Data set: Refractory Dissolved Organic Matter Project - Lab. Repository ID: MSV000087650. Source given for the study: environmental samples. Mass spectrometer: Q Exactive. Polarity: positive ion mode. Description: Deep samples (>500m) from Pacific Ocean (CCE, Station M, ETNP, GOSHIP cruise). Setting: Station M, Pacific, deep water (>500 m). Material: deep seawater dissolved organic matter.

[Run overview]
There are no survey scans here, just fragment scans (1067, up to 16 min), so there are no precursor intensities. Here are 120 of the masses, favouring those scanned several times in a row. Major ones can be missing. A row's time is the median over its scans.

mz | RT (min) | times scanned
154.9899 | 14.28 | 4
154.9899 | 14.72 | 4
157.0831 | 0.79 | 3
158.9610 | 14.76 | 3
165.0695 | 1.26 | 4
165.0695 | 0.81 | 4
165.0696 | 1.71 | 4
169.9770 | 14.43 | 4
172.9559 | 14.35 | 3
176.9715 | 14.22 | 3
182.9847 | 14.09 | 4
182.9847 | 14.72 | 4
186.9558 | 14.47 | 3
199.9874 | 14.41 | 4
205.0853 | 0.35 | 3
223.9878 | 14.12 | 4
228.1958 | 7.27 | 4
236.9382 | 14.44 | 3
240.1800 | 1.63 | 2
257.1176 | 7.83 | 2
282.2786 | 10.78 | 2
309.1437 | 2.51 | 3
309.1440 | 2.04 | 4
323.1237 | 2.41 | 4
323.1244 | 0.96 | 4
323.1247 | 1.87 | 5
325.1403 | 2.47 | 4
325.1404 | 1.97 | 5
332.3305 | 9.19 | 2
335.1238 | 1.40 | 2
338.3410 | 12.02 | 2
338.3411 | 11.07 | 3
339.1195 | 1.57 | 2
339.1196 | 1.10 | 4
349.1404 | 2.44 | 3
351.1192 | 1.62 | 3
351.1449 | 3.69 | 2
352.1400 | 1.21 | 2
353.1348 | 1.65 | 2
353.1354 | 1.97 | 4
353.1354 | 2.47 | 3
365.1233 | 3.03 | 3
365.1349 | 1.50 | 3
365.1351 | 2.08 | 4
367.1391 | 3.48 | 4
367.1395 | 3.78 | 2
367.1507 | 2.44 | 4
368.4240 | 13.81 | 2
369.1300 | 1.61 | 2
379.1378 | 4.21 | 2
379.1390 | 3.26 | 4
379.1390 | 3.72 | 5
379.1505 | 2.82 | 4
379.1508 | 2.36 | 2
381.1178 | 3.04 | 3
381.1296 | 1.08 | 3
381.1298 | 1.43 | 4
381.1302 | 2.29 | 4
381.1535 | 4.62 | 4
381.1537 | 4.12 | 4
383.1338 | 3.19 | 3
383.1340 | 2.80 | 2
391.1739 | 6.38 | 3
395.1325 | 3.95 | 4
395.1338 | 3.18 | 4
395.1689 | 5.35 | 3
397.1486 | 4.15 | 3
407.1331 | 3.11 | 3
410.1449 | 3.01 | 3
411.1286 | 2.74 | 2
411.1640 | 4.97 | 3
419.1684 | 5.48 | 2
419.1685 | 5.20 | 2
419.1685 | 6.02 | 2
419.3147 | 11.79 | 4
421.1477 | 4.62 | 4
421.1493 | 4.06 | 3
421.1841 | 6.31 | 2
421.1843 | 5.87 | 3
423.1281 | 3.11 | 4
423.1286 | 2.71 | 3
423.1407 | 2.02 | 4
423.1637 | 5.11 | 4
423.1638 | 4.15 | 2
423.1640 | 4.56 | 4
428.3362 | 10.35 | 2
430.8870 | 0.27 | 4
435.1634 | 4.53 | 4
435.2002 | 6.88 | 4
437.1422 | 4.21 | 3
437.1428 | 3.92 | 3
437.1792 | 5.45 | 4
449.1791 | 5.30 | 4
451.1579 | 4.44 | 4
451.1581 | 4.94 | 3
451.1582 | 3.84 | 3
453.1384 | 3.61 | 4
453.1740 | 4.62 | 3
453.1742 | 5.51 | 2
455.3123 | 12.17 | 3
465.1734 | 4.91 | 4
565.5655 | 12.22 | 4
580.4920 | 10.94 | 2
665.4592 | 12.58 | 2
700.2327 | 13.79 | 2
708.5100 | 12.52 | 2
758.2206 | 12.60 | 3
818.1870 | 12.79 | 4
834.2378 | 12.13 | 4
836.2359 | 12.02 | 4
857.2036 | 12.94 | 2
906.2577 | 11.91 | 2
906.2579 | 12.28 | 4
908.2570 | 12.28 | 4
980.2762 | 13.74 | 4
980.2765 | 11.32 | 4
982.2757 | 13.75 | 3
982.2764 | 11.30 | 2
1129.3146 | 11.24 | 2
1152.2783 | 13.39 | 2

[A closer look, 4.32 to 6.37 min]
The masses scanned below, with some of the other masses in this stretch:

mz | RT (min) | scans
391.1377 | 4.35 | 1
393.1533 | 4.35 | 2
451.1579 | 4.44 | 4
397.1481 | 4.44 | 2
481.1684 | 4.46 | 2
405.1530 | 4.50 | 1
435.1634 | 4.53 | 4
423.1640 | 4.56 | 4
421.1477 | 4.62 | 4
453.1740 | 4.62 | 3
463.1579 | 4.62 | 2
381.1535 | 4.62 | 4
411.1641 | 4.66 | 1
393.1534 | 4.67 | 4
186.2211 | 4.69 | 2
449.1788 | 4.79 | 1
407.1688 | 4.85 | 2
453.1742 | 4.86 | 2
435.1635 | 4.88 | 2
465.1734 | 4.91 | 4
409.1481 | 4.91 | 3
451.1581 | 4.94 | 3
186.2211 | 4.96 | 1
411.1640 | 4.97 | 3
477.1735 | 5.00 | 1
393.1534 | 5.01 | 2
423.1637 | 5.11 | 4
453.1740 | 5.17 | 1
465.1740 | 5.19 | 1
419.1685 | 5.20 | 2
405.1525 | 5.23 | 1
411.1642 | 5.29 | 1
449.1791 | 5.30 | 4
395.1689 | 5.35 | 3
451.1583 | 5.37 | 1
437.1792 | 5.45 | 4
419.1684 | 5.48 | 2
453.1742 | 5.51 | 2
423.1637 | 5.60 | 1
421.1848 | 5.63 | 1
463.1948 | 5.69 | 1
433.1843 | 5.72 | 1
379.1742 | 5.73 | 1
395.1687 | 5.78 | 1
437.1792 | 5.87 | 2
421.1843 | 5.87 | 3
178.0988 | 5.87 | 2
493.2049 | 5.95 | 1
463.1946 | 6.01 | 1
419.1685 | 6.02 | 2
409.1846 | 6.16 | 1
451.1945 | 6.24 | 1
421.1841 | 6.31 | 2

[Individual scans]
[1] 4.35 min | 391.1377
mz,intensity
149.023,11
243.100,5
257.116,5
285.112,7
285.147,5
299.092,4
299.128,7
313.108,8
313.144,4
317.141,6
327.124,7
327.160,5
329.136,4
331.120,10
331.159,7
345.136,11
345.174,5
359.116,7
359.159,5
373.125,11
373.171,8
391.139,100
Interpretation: Precursor loses H2O to 373.125. Assigned product ions: 285.112 C17H17O4+, 149.023 C8H5O3+. Likely formula C20H22O8 ([M+H]+, ion C20H23O8+).

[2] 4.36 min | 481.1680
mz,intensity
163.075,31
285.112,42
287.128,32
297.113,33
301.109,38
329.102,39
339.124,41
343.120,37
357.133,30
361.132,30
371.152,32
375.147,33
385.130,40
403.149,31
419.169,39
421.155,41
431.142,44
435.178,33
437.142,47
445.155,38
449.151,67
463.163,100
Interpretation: Formula: undetermined. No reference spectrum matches.

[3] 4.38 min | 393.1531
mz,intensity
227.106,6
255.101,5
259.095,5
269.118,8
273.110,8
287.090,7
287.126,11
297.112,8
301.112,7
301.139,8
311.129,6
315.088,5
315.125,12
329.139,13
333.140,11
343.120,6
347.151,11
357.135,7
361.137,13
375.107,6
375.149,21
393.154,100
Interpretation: Assigned ions: 287.126 C17H19O4+, 287.090 C16H15O5+, 273.110 C16H17O4+, 259.095 C15H15O4+, 255.101 C16H15O3+, 227.106 C15H15O2+. Best ion formula, uncertain: C20H25O8+.

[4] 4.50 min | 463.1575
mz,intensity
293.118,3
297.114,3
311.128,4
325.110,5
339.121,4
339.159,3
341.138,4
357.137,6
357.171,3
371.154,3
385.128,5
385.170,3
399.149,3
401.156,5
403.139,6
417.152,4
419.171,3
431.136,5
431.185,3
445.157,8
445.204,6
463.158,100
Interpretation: Precursor loses CH2O2 to 417.152. Best ion formula, uncertain: C23H27O10+. A better scan would help confirm this.

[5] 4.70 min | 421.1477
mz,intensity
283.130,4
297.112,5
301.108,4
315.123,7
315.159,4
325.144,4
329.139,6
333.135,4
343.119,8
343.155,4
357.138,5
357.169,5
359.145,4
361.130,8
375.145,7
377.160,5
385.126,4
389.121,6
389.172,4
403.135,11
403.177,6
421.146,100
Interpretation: Precursor loses H2O to 403.135, CH4O to 389.121, 2 H2O to 385.126. Assigned product ions: 389.121 C20H21O8+, 385.126 C21H21O7+, 297.112 C18H17O4+. The ion is C21H25O9+.

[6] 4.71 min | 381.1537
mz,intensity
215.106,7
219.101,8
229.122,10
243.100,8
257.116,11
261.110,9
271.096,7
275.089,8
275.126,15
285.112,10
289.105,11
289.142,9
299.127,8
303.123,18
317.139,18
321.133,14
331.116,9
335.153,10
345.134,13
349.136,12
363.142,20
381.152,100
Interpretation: Precursor loses H2O to 363.142, C2H4O2 to 321.133, C6H10O5 to 219.101. Fragment formulas: 363.142 C19H23O7+, 275.126 C16H19O4+, 257.116 C16H17O3+. Likely formula C19H24O8 ([M+H]+, ion C19H25O8+). Confidence 0.87.

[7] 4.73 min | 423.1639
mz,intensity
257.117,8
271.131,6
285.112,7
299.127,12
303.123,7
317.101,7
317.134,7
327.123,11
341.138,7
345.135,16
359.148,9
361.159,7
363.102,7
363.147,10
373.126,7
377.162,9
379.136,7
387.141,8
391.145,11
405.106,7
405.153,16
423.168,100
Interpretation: Precursor loses H2O to 405.153, 2 H2O to 387.141, CH2O2 + H2O to 359.148. Formula: undetermined. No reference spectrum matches.

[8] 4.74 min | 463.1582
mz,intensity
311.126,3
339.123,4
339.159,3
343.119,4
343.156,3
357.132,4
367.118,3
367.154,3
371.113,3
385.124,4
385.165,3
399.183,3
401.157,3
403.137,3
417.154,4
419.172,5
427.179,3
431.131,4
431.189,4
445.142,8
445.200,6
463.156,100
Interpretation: Precursor loses CH4O to 431.131, C2H4O2 to 403.137. Best ion formula, uncertain: C23H27O10+. A better scan would help confirm this.

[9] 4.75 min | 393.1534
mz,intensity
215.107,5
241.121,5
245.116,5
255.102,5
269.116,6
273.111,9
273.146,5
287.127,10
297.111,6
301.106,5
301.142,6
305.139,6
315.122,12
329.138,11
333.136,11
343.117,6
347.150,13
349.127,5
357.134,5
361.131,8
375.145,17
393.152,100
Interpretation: Precursor loses CH2O2 + H2O to 329.138. Peaks explained: 329.138 C19H21O5+, 287.127 C17H19O4+, 273.111 C16H17O4+. Likely formula C20H24O8 ([M+H]+, ion C20H25O8+). Confidence 0.85.

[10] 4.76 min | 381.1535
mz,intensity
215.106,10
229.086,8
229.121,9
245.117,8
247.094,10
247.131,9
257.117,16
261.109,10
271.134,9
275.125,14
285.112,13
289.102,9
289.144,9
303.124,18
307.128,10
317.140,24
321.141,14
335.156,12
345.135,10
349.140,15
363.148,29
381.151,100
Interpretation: Assigned ions: 257.117 C16H17O3+, 247.094 C14H15O4+, 215.106 C14H15O2+. Likely formula C19H24O8 ([M+H]+, ion C19H25O8+).

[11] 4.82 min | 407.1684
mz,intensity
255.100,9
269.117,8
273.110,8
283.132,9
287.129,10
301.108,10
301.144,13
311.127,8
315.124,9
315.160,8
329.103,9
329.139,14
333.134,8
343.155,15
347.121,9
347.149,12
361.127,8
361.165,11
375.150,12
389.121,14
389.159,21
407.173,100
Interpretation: Formula: undetermined. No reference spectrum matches.

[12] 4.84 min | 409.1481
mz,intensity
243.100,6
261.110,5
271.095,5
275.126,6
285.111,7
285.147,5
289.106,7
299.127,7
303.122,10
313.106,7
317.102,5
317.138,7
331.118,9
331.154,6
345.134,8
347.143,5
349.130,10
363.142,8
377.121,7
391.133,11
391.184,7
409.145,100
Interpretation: Precursor loses CH4O to 377.121, CH2O2 to 363.142. Peaks explained: 377.121 C19H21O8+, 363.142 C19H23O7+, 313.106 C18H17O5+, 299.127 C18H19O4+. Likely formula C20H24O9 ([M+H]+, ion C20H25O9+). Confidence 0.87.

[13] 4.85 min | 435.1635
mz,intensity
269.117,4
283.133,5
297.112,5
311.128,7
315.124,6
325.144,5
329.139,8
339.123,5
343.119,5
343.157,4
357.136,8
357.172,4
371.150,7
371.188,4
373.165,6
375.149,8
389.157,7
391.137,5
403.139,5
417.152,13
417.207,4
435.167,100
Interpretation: Precursor loses H2O to 417.152, CH2O2 to 389.157. Formula: undetermined. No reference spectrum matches.

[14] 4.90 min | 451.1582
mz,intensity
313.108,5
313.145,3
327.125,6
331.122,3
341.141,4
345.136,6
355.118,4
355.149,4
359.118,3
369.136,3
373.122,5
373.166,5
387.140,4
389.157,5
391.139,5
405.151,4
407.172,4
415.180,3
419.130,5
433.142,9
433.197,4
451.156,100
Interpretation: Precursor loses CH4O to 419.130, CH2O2 to 405.151, CH2O2 + H2O to 387.140. Best ion formula, uncertain: C22H27O10+. A better scan would help confirm this.

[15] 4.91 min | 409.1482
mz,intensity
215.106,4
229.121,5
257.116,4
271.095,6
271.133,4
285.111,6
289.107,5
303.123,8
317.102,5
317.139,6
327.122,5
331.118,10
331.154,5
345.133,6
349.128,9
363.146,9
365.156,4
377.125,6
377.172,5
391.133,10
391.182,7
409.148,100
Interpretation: The ion is C20H25O9+. A better scan would help confirm this.

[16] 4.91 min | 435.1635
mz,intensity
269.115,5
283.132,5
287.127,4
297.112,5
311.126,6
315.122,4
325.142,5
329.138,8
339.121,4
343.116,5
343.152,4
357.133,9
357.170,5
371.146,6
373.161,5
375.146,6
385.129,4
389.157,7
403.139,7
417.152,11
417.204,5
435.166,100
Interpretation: Precursor loses H2O to 417.152, CH2O2 to 389.157, CH2O2 + H2O to 371.146. Formula: undetermined. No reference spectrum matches.

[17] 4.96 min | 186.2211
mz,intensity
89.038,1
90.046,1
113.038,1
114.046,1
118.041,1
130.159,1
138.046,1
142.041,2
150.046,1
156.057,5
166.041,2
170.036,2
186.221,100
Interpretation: Precursor loses C4H8 to 130.159. Best ion formula, uncertain: C12H28N+. This spectrum alone may not be enough to confirm it.

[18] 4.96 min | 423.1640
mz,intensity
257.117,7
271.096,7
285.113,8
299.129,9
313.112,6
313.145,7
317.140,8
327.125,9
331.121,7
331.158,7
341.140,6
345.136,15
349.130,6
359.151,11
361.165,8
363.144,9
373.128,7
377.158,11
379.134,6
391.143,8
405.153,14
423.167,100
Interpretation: Precursor loses H2O to 405.153, CH2O2 to 377.158. Formula: undetermined. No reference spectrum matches.

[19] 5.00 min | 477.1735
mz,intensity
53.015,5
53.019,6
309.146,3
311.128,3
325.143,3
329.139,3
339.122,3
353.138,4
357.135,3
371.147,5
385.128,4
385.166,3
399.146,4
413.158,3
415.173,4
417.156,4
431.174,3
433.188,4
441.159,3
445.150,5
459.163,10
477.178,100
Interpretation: Precursor loses H2O to 459.163, CH2O2 + H2O to 413.158. Formula: undetermined. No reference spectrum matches.

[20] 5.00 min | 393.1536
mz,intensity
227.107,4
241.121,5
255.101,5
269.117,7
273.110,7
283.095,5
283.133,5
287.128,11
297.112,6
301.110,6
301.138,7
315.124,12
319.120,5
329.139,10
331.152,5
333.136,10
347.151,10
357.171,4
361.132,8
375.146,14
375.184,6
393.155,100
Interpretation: Formula: undetermined. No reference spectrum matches.

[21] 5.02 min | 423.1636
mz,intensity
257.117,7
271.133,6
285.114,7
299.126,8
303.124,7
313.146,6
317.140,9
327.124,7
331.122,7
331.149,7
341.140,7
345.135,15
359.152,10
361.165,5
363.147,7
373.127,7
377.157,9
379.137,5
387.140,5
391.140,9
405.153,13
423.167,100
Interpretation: Precursor loses H2O to 405.153, CH2O2 to 377.157. Formula: undetermined. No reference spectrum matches.

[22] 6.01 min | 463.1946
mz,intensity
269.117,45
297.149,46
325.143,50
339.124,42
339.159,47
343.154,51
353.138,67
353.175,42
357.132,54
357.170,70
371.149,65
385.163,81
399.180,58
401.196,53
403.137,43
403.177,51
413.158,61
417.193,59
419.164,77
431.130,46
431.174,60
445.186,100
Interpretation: Fragments: 385.163 C22H25O6+, 353.138 C21H21O5+. Best ion formula, uncertain: C24H31O9+.

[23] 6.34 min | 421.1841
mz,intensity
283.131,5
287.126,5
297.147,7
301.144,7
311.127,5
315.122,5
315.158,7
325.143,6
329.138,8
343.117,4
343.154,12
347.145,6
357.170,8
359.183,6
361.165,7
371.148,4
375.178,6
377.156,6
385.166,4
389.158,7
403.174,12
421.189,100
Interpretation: Precursor loses CH4O to 389.158, CH2O2 to 375.178. Formula: undetermined. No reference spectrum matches.

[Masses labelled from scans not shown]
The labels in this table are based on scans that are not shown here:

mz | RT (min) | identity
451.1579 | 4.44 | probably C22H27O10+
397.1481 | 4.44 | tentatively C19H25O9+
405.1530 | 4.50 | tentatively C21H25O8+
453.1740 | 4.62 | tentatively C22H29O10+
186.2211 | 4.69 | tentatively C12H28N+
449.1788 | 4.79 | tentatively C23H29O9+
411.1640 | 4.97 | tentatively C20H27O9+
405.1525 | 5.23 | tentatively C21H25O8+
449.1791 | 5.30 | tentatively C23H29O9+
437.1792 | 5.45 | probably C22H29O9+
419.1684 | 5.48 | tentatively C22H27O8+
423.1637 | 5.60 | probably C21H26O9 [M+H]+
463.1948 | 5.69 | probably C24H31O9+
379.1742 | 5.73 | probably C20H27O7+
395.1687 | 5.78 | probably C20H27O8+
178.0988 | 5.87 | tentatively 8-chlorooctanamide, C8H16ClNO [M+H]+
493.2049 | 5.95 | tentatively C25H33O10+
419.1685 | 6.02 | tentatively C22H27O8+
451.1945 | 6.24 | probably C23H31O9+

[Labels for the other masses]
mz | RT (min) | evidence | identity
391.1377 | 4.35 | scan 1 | probably C20H22O8 [M+H]+
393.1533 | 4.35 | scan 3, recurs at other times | tentatively C20H25O8+ (perhaps background, or a peak's tail)
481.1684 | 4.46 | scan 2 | unknown
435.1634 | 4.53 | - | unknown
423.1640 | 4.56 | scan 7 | unknown
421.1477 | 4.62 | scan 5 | probably C21H25O9+
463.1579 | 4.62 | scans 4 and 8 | tentatively C23H27O10+
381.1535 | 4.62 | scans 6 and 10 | probably C19H24O8 [M+H]+
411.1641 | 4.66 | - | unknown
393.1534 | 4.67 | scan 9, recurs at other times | probably C20H24O8 [M+H]+ (perhaps background, or a peak's tail)
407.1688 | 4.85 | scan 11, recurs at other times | unknown (perhaps background, or a peak's tail)
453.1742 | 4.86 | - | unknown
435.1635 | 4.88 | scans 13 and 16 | unknown
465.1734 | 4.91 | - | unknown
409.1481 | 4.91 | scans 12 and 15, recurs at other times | probably C20H24O9 [M+H]+ (perhaps background, or a peak's tail)
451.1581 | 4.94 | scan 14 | tentatively C22H27O10+
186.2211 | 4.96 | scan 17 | tentatively C12H28N+
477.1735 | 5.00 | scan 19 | unknown
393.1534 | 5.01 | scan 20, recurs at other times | unknown (perhaps background, or a peak's tail)
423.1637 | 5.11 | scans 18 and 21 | unknown
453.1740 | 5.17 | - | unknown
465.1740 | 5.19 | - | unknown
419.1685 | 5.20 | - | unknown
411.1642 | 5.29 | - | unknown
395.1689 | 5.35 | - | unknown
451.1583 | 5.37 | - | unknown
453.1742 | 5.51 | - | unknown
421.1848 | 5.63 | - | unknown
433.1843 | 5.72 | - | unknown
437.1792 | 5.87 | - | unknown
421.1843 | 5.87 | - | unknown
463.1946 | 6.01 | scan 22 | tentatively C24H31O9+
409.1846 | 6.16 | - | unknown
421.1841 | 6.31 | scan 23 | unknown